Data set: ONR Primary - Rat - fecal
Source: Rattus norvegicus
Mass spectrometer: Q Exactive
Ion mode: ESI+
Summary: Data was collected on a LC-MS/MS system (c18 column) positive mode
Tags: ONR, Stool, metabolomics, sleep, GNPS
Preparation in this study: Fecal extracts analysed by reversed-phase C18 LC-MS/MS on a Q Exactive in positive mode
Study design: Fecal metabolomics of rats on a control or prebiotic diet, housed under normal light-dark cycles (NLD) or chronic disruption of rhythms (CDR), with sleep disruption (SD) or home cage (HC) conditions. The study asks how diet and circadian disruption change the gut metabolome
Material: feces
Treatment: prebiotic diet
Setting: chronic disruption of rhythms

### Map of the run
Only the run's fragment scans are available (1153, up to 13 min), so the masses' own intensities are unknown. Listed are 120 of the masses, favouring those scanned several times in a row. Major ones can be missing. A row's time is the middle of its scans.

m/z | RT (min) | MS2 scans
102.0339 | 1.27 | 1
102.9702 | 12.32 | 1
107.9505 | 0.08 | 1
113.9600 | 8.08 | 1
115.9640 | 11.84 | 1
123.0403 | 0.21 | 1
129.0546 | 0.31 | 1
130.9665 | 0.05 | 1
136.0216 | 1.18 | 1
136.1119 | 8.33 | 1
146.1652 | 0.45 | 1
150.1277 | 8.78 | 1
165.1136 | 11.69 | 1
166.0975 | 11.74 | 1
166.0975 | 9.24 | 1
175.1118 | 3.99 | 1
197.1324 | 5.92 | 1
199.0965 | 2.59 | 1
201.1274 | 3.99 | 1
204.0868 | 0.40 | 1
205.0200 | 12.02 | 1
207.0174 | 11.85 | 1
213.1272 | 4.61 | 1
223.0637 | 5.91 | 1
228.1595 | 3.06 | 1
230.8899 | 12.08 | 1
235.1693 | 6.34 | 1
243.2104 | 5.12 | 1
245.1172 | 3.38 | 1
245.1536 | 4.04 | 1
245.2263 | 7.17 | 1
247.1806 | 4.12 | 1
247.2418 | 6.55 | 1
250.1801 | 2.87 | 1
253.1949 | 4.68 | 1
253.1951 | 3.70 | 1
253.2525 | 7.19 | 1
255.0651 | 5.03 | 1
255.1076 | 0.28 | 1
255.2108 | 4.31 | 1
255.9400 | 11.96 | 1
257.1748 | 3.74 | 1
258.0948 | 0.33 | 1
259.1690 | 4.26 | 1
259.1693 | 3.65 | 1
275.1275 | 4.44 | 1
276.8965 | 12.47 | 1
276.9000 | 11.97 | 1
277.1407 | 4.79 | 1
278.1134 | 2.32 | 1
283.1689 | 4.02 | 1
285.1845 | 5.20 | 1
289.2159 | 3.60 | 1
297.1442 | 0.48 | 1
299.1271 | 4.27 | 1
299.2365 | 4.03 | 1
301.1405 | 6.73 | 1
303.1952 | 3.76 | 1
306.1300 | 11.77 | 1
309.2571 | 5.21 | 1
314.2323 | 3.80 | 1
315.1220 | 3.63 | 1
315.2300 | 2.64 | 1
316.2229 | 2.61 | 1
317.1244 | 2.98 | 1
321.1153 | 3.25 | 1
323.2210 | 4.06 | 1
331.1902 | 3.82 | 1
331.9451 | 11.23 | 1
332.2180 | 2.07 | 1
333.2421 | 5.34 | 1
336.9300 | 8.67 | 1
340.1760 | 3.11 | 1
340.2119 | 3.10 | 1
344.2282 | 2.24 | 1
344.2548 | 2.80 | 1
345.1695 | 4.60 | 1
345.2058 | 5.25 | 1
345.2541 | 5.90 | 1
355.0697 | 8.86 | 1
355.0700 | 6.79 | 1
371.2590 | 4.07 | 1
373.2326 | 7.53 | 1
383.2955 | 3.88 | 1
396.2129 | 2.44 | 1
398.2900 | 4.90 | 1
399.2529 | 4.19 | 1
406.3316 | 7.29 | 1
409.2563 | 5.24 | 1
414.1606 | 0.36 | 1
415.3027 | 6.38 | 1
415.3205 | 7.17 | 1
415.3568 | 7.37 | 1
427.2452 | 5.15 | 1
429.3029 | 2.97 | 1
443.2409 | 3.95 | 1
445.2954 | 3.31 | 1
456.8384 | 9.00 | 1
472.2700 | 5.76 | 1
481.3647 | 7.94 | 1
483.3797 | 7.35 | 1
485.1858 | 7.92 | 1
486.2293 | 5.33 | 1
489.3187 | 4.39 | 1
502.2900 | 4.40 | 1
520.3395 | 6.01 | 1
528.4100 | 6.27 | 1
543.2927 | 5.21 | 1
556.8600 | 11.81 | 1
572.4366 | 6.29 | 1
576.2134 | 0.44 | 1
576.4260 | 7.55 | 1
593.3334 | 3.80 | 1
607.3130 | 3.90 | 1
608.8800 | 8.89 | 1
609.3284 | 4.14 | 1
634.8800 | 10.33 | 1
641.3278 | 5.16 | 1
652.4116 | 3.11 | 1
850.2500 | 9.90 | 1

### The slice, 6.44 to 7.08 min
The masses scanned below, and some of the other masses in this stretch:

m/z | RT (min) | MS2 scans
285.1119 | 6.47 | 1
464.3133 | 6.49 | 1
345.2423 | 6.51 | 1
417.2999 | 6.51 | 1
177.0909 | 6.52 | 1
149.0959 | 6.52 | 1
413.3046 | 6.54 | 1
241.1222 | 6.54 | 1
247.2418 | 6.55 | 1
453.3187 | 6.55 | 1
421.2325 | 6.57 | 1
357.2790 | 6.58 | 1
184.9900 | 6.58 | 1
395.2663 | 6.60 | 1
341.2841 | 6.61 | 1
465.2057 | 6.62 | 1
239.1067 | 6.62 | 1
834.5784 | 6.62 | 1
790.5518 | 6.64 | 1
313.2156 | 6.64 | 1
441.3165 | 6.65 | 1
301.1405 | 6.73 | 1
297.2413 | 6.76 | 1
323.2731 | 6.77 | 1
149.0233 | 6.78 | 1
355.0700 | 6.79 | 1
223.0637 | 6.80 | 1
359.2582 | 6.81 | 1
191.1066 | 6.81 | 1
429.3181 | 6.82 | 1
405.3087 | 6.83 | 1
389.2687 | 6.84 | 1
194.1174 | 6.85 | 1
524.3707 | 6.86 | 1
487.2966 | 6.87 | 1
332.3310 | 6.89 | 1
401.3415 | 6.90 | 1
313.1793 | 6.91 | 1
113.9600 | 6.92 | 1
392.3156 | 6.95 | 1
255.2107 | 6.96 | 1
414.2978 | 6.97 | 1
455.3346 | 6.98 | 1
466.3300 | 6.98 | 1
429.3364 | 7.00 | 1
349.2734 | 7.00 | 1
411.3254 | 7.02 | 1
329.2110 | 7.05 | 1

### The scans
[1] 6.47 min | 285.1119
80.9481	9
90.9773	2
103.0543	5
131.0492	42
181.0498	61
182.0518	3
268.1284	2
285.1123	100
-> C17H17O4+; most likely C17H16O4 as [M+H]+. No structure assigned. Class: Flavonoids.
Assigned peaks: m/z 103.0543 C8H7+; m/z 131.0492 C9H7O+; m/z 181.0498 C9H9O4+; m/z 285.1123 C17H17O4+ precursor

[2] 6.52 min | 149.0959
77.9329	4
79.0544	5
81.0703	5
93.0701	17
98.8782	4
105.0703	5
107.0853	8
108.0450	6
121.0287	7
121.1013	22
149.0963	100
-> Composition C10H13O+; not identified further.
Assigned peaks: m/z 79.0544 C6H7+ loss of C4H6O; m/z 81.0703 C6H9+ loss of C4H4O; m/z 93.0701 C7H9+ loss of C3H4O; m/z 105.0703 C8H9+ loss of C2H4O; m/z 107.0853 C8H11+ loss of C2H2O; m/z 121.1013 C9H13+ loss of CO; m/z 149.0963 C10H13O+ precursor
Chance of each structure for C10H12O [M+H]+: 5% Mesitaldehyde, Cc1cc(C)c(C=O)c(C)c1; 3% Cuminaldehyde, CC(C)c1ccc(C=O)cc1; 3% 2,4,5-trimethylbenzaldehyde, Cc1cc(C)c(C=O)cc1C; 89% other

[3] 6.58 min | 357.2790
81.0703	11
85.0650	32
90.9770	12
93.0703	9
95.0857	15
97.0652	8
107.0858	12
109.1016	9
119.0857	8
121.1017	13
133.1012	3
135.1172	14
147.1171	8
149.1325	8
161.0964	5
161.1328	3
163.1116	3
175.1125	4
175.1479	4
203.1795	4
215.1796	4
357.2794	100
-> Composition C24H37O2+; not identified further. Class: Steroids and steroid derivatives.
Assigned peaks: m/z 81.0703 C6H9+; m/z 85.0650 C5H9O+; m/z 93.0703 C7H9+; m/z 95.0857 C7H11+; m/z 97.0652 C6H9O+; m/z 107.0858 C8H11+; m/z 109.1016 C8H13+; m/z 119.0857 C9H11+; m/z 121.1017 C9H13+; m/z 133.1012 C10H13+; m/z 135.1172 C10H15+; m/z 147.1171 C11H15+; m/z 149.1325 C11H17+; m/z 161.0964 C11H13O+; m/z 161.1328 C12H17+; m/z 163.1116 C11H15O+; m/z 175.1125 C12H15O+; m/z 175.1479 C13H19+; m/z 203.1795 C15H23+; m/z 215.1796 C16H23+; m/z 357.2794 C24H37O2+ precursor
Chance of each structure for C24H36O2 [M+H]+: 29% CC(C=CC(=O)O)C1CCC2C3CCC4CC=CCC4(C)C3CCC12C; 5% CC#CC1(O)CCC2(C)C(CCC3C2CCC2(C)C(C(C)=O)CCC32)C1; 5% CC(=O)C1CCC2C3CCC4(C5CC5)CC(=O)CCC4(C)C3CCC12C; 61% other

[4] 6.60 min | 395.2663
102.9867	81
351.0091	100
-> Ion formula probably C23H36N2NaO2+. This ion alone may not settle the call.

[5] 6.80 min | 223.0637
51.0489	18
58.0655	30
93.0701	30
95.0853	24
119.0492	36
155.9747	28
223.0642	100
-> Reads as inorganic or metal-containing ion. This scan alone may not settle the call.

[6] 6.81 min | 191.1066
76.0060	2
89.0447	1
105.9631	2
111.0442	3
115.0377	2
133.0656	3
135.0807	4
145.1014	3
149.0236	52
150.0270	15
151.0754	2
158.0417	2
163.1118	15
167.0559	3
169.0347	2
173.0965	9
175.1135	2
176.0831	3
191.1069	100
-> Composition C12H15O2+; not identified further. This scan alone may not settle the call.

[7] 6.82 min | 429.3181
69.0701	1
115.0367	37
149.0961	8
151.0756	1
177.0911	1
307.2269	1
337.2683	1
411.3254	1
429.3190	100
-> C22H46NaO6+; most likely C22H46O6 as [M+Na]+. No structure assigned.
Assigned peaks: m/z 115.0367 C3H8NaO3+; m/z 149.0961 C10H13O+; m/z 429.3190 C22H46NaO6+ precursor

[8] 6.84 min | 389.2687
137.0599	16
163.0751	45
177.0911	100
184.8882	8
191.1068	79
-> Composition C24H37O4+; not identified further.
Assigned peaks: m/z 137.0599 C8H9O2+; m/z 163.0751 C10H11O2+; m/z 177.0911 C11H13O2+; m/z 191.1068 C12H15O2+

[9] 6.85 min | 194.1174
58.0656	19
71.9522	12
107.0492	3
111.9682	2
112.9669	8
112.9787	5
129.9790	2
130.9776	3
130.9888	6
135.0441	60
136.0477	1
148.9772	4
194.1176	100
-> C11H16NO2+; most likely C11H16NO2 as [M]+. No structure assigned.
Assigned peaks: m/z 58.0656 C3H8N+; m/z 107.0492 C7H7O+ loss of C4H9NO; m/z 135.0441 C8H7O2+ loss of C3H9N; m/z 194.1176 C11H16NO2+ precursor
Chance of each structure for C11H16NO2 [M]+: 48% (4-carboxyphenyl)methyl-trimethylazanium, C[N+](C)(C)Cc1ccc(C(=O)O)cc1; 3% (3-carboxyphenyl)methyl-trimethylazanium, C[N+](C)(C)Cc1cccc(C(=O)O)c1; 49% other

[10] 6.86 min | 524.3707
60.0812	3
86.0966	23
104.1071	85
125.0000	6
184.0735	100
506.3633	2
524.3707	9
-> Fragments are those of a lysophosphatidylcholine. Mass fits LPC 18:0, C26H54NO7P, as [M+H]+.
Assigned peaks: m/z 86.0966 C5H12N+; m/z 104.1071 C5H14NO+; m/z 125.0000 C2H6O4P+; m/z 184.0735 C5H15NO4P+; m/z 524.3707 C26H55NO7P+ precursor

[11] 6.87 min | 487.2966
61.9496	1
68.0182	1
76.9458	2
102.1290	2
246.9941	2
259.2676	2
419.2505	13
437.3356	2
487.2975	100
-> C26H44N2NaO3S+; most likely C26H44N2O3S as [M+Na]+. No structure assigned. Class: Carboxylic acids and derivatives. This ion alone may not settle the call.

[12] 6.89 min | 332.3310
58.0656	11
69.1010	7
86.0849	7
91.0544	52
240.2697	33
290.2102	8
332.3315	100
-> [M]+ of C23H42N: Benzyl-dimethyl-tetradecylammonium, CCCCCCCCCCCCCC[N+](C)(C)Cc1ccccc1, or an isomer much like it. Class: Benzene and substituted derivatives.
Assigned peaks: m/z 58.0656 C3H8N+; m/z 91.0544 C7H7+; m/z 240.2697 C16H34N+ loss of C7H8; m/z 332.3315 C23H42N+ precursor

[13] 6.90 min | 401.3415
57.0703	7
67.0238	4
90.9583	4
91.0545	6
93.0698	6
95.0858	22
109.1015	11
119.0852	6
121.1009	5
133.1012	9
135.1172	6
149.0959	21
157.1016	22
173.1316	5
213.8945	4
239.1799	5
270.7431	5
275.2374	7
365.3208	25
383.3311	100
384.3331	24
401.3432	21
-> Composition C27H45O2+; not identified further. Class: Steroids and steroid derivatives.
Assigned peaks: m/z 57.0703 C4H9+; m/z 91.0545 C7H7+; m/z 93.0698 C7H9+; m/z 95.0858 C7H11+; m/z 109.1015 C8H13+; m/z 119.0852 C9H11+; m/z 121.1009 C9H13+; m/z 133.1012 C10H13+; m/z 135.1172 C10H15+; m/z 149.0959 C10H13O+; m/z 157.1016 C12H13+; m/z 275.2374 C19H31O+; m/z 365.3208 C27H41+ loss of 2 H2O; m/z 383.3311 C27H43O+ loss of H2O; m/z 401.3432 C27H45O2+ precursor

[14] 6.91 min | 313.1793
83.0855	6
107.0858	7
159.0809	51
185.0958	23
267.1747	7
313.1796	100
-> Composition C20H25O3+; not identified further.
Assigned peaks: m/z 83.0855 C6H11+; m/z 107.0858 C8H11+; m/z 159.0809 C11H11O+; m/z 185.0958 C13H13O+; m/z 267.1747 C19H23O+ loss of CH2O2; m/z 313.1796 C20H25O3+ precursor

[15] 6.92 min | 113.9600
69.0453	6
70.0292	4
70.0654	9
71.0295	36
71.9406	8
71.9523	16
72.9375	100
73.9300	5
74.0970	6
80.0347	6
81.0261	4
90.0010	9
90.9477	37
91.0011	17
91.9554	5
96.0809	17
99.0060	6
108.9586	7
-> Unknown.

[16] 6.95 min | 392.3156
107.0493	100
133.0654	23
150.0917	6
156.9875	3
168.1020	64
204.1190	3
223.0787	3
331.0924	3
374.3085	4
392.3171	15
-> C24H42NO3+; most likely C24H41NO3 as [M+H]+. No structure assigned. Class: Benzene and substituted derivatives.
Assigned peaks: m/z 107.0493 C7H7O+; m/z 133.0654 C9H9O+; m/z 150.0917 C9H12NO+; m/z 168.1020 C9H14NO2+; m/z 392.3171 C24H42NO3+ precursor
Chance of each structure for C24H41NO3 [M+H]+: 16% CCCCCCCCCCCCCCC(=O)NC(CO)Cc1ccc(O)cc1 (in silico); 84% other

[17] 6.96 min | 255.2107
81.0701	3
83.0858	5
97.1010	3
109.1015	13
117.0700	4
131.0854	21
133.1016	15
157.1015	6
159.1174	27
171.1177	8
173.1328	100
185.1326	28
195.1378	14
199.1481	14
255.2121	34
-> Composition C19H27+; not identified further.
Assigned peaks: m/z 83.0858 C6H11+; m/z 109.1015 C8H13+; m/z 117.0700 C9H9+; m/z 131.0854 C10H11+; m/z 133.1016 C10H13+; m/z 157.1015 C12H13+ loss of C7H14; m/z 159.1174 C12H15+ loss of C7H12; m/z 171.1177 C13H15+ loss of C6H12; m/z 173.1328 C13H17+ loss of C6H10; m/z 185.1326 C14H17+ loss of C5H10; m/z 199.1481 C15H19+ loss of C4H8; m/z 255.2121 C19H27+ precursor
Chance of each structure: 31% 18-Norabieta-8,11,13-trien-4-ol, CC(C)c1ccc2c(c1)CCC1C(C)(O)CCCC21C as [M+H-H2O]+; 17% C=C1CCCC2(C)c3ccc(C(C)C)cc3CCC12 as [M+H]+; 4% CC1=CCC2(C)c3ccc(C(C)C)cc3CCC2C1 as [M+H]+; 48% other

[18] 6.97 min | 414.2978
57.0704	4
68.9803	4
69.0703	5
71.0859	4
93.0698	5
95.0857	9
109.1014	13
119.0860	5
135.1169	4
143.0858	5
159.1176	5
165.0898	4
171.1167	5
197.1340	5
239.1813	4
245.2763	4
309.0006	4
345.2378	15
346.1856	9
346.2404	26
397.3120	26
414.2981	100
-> Elutes with scan 16, and the two masses fit one molecule, C24H41NO3, as [M+H]+ there and [M+Na]+ here. The ion is then C24H41NNaO3+.

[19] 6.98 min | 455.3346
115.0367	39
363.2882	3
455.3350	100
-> C24H48NaO6+; most likely C24H48O6 as [M+Na]+. No structure assigned.
Assigned peaks: m/z 115.0367 C3H8NaO3+; m/z 455.3350 C24H48NaO6+ precursor

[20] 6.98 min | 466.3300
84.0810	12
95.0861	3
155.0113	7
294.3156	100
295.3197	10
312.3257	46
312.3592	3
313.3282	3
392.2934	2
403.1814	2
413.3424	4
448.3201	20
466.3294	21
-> C23H49NO6P+; most likely C23H48NO6P as [M+H]+. No structure assigned. Class: Glycerophospholipids.
Assigned peaks: m/z 84.0810 C5H10N+; m/z 155.0113 C3H8O5P+; m/z 294.3156 C20H40N+; m/z 312.3257 C20H42NO+; m/z 448.3201 C23H47NO5P+ loss of H2O; m/z 466.3294 C23H49NO6P+ precursor
Chance of each structure for C23H48NO6P [M+H]+: 9% CCCCCCCCC=CCCCCCCCCNCCOP(=O)(O)OCC(O)CO (in silico); 91% other

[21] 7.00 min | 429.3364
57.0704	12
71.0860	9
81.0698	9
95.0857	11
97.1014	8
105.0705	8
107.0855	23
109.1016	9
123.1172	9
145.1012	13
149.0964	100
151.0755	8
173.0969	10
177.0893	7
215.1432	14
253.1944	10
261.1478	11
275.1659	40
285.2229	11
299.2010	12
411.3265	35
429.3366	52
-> Composition C28H45O3+; not identified further.
Assigned peaks: m/z 57.0704 C4H9+; m/z 71.0860 C5H11+; m/z 81.0698 C6H9+; m/z 95.0857 C7H11+; m/z 97.1014 C7H13+; m/z 105.0705 C8H9+; m/z 107.0855 C8H11+; m/z 109.1016 C8H13+; m/z 123.1172 C9H15+; m/z 145.1012 C11H13+; m/z 149.0964 C10H13O+; m/z 151.0755 C9H11O2+; m/z 173.0969 C12H13O+; m/z 215.1432 C15H19O+; m/z 253.1944 C19H25+; m/z 261.1478 C16H21O3+; m/z 275.1659 C17H23O3+; m/z 285.2229 C20H29O+; m/z 299.2010 C20H27O2+; m/z 411.3265 C28H43O2+ loss of H2O; m/z 429.3366 C28H45O3+ precursor

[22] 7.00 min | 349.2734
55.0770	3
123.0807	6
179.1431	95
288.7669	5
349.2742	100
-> Ion formula probably C22H37O3+.
Assigned peaks: m/z 123.0807 C8H11O+; m/z 179.1431 C12H19O+; m/z 349.2742 C22H37O3+ precursor
Chance of each structure: 29% 12,15-Epoxy-13,14-dimethyleicosa-10,12,14-trienoic acid, CCCCCc1oc(C=CCCCCCCCCC(=O)O)c(C)c1C as [M+H]+; 5% Amphidinin A, C=C(C)CC=CC1OC(C)(CC(=C)C(C)CC(O)CC(O)CO)CC1C as [M+H-H2O]+; 66% other

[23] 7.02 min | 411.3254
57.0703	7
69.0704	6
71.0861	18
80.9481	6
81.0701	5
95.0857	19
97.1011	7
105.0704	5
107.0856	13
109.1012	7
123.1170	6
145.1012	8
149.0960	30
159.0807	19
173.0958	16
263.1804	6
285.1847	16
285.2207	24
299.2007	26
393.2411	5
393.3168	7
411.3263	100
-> Composition C28H43O2+; not identified further.
Assigned peaks: m/z 57.0703 C4H9+; m/z 69.0704 C5H9+; m/z 71.0861 C5H11+; m/z 81.0701 C6H9+; m/z 95.0857 C7H11+; m/z 97.1011 C7H13+; m/z 105.0704 C8H9+; m/z 107.0856 C8H11+; m/z 109.1012 C8H13+; m/z 123.1170 C9H15+; m/z 145.1012 C11H13+; m/z 149.0960 C10H13O+; m/z 159.0807 C11H11O+; m/z 173.0958 C12H13O+; m/z 285.1847 C19H25O2+; m/z 285.2207 C20H29O+; m/z 299.2007 C20H27O2+; m/z 393.3168 C28H41O+ loss of H2O; m/z 411.3263 C28H43O2+ precursor

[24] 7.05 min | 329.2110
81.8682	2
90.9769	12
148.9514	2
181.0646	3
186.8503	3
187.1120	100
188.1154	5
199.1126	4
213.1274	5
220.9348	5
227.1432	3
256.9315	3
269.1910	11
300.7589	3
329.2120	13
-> C21H29O3+; most likely C21H28O3 as [M+H]+. No structure assigned. Class: Prenol lipids.
Assigned peaks: m/z 187.1120 C13H15O+; m/z 199.1126 C14H15O+; m/z 213.1274 C15H17O+; m/z 269.1910 C19H25O+ loss of C2H4O2; m/z 329.2120 C21H29O3+ precursor
Chance of each structure for C21H28O3 [M+H]+: 49% methyl 7-oxodehydroabietate, COC(=O)C1(C)CCCC2(C)c3ccc(C(C)C)cc3C(=O)CC12; 14% COC(=O)C1(C)CCCC2(C)c3cc(O)c(C(C)C)cc3C=CC12; 6% C=C(C)c1cc(O)cc2c1CCC1C(C)(C(=O)OC)CCCC21C; 31% other

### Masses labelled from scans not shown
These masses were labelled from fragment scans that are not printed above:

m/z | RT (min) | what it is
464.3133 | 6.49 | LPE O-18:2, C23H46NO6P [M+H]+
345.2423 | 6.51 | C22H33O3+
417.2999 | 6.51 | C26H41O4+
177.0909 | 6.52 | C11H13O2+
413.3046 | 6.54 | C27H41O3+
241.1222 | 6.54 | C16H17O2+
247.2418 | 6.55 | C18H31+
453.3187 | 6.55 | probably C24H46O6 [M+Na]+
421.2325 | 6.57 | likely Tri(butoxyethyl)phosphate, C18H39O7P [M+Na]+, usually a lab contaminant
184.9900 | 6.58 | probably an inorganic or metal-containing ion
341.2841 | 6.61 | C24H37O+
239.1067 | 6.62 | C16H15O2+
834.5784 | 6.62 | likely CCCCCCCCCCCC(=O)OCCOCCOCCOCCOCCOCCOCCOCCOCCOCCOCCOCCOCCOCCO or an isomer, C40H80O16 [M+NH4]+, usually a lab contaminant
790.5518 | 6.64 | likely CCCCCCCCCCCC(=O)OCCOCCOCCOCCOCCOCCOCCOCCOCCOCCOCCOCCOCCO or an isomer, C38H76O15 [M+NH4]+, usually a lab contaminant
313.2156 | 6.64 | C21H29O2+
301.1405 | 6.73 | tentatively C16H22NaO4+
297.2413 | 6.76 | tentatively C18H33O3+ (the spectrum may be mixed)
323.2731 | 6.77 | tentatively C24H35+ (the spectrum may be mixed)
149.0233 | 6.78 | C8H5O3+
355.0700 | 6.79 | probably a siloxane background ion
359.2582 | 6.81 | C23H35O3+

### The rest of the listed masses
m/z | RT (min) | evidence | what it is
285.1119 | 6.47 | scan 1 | probably C17H16O4 [M+H]+
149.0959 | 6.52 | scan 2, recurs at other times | C10H13O+ (perhaps background, or a peak's tail)
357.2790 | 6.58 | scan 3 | C24H37O2+
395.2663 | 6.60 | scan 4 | tentatively C23H36N2NaO2+
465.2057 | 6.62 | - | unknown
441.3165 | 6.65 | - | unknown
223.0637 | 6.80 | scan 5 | probably an inorganic or metal-containing ion
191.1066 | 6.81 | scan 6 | probably C12H15O2+
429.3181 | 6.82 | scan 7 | probably C22H46O6 [M+Na]+
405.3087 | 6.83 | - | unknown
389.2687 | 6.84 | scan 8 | C24H37O4+
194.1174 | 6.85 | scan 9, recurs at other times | probably C11H16NO2 [M]+ (perhaps background, or a peak's tail)
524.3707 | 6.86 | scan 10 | LPC 18:0, C26H54NO7P [M+H]+
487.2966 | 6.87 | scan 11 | probably C26H44N2O3S [M+Na]+
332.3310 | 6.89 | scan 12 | Benzyl-dimethyl-tetradecylammonium or an isomer, C23H42N [M]+, usually a lab contaminant
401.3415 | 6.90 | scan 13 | C27H45O2+
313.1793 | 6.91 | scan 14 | C20H25O3+
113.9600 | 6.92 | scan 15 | unknown
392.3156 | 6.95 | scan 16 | probably C24H41NO3 [M+H]+
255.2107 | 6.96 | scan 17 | C19H27+
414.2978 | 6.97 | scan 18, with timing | probably [M+Na]+ of the molecule that gives 392.3156 (C24H41NO3)
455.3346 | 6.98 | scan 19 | probably C24H48O6 [M+Na]+
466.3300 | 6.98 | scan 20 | probably C23H48NO6P [M+H]+
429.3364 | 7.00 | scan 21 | C28H45O3+
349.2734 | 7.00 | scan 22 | tentatively C22H37O3+
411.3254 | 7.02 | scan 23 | C28H43O2+
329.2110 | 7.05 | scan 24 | probably C21H28O3 [M+H]+

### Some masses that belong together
- At 6.95 min, 2 masses probably come from one molecule, C24H41NO3: 392.3156 [M+H]+ and 414.2978 [M+Na]+.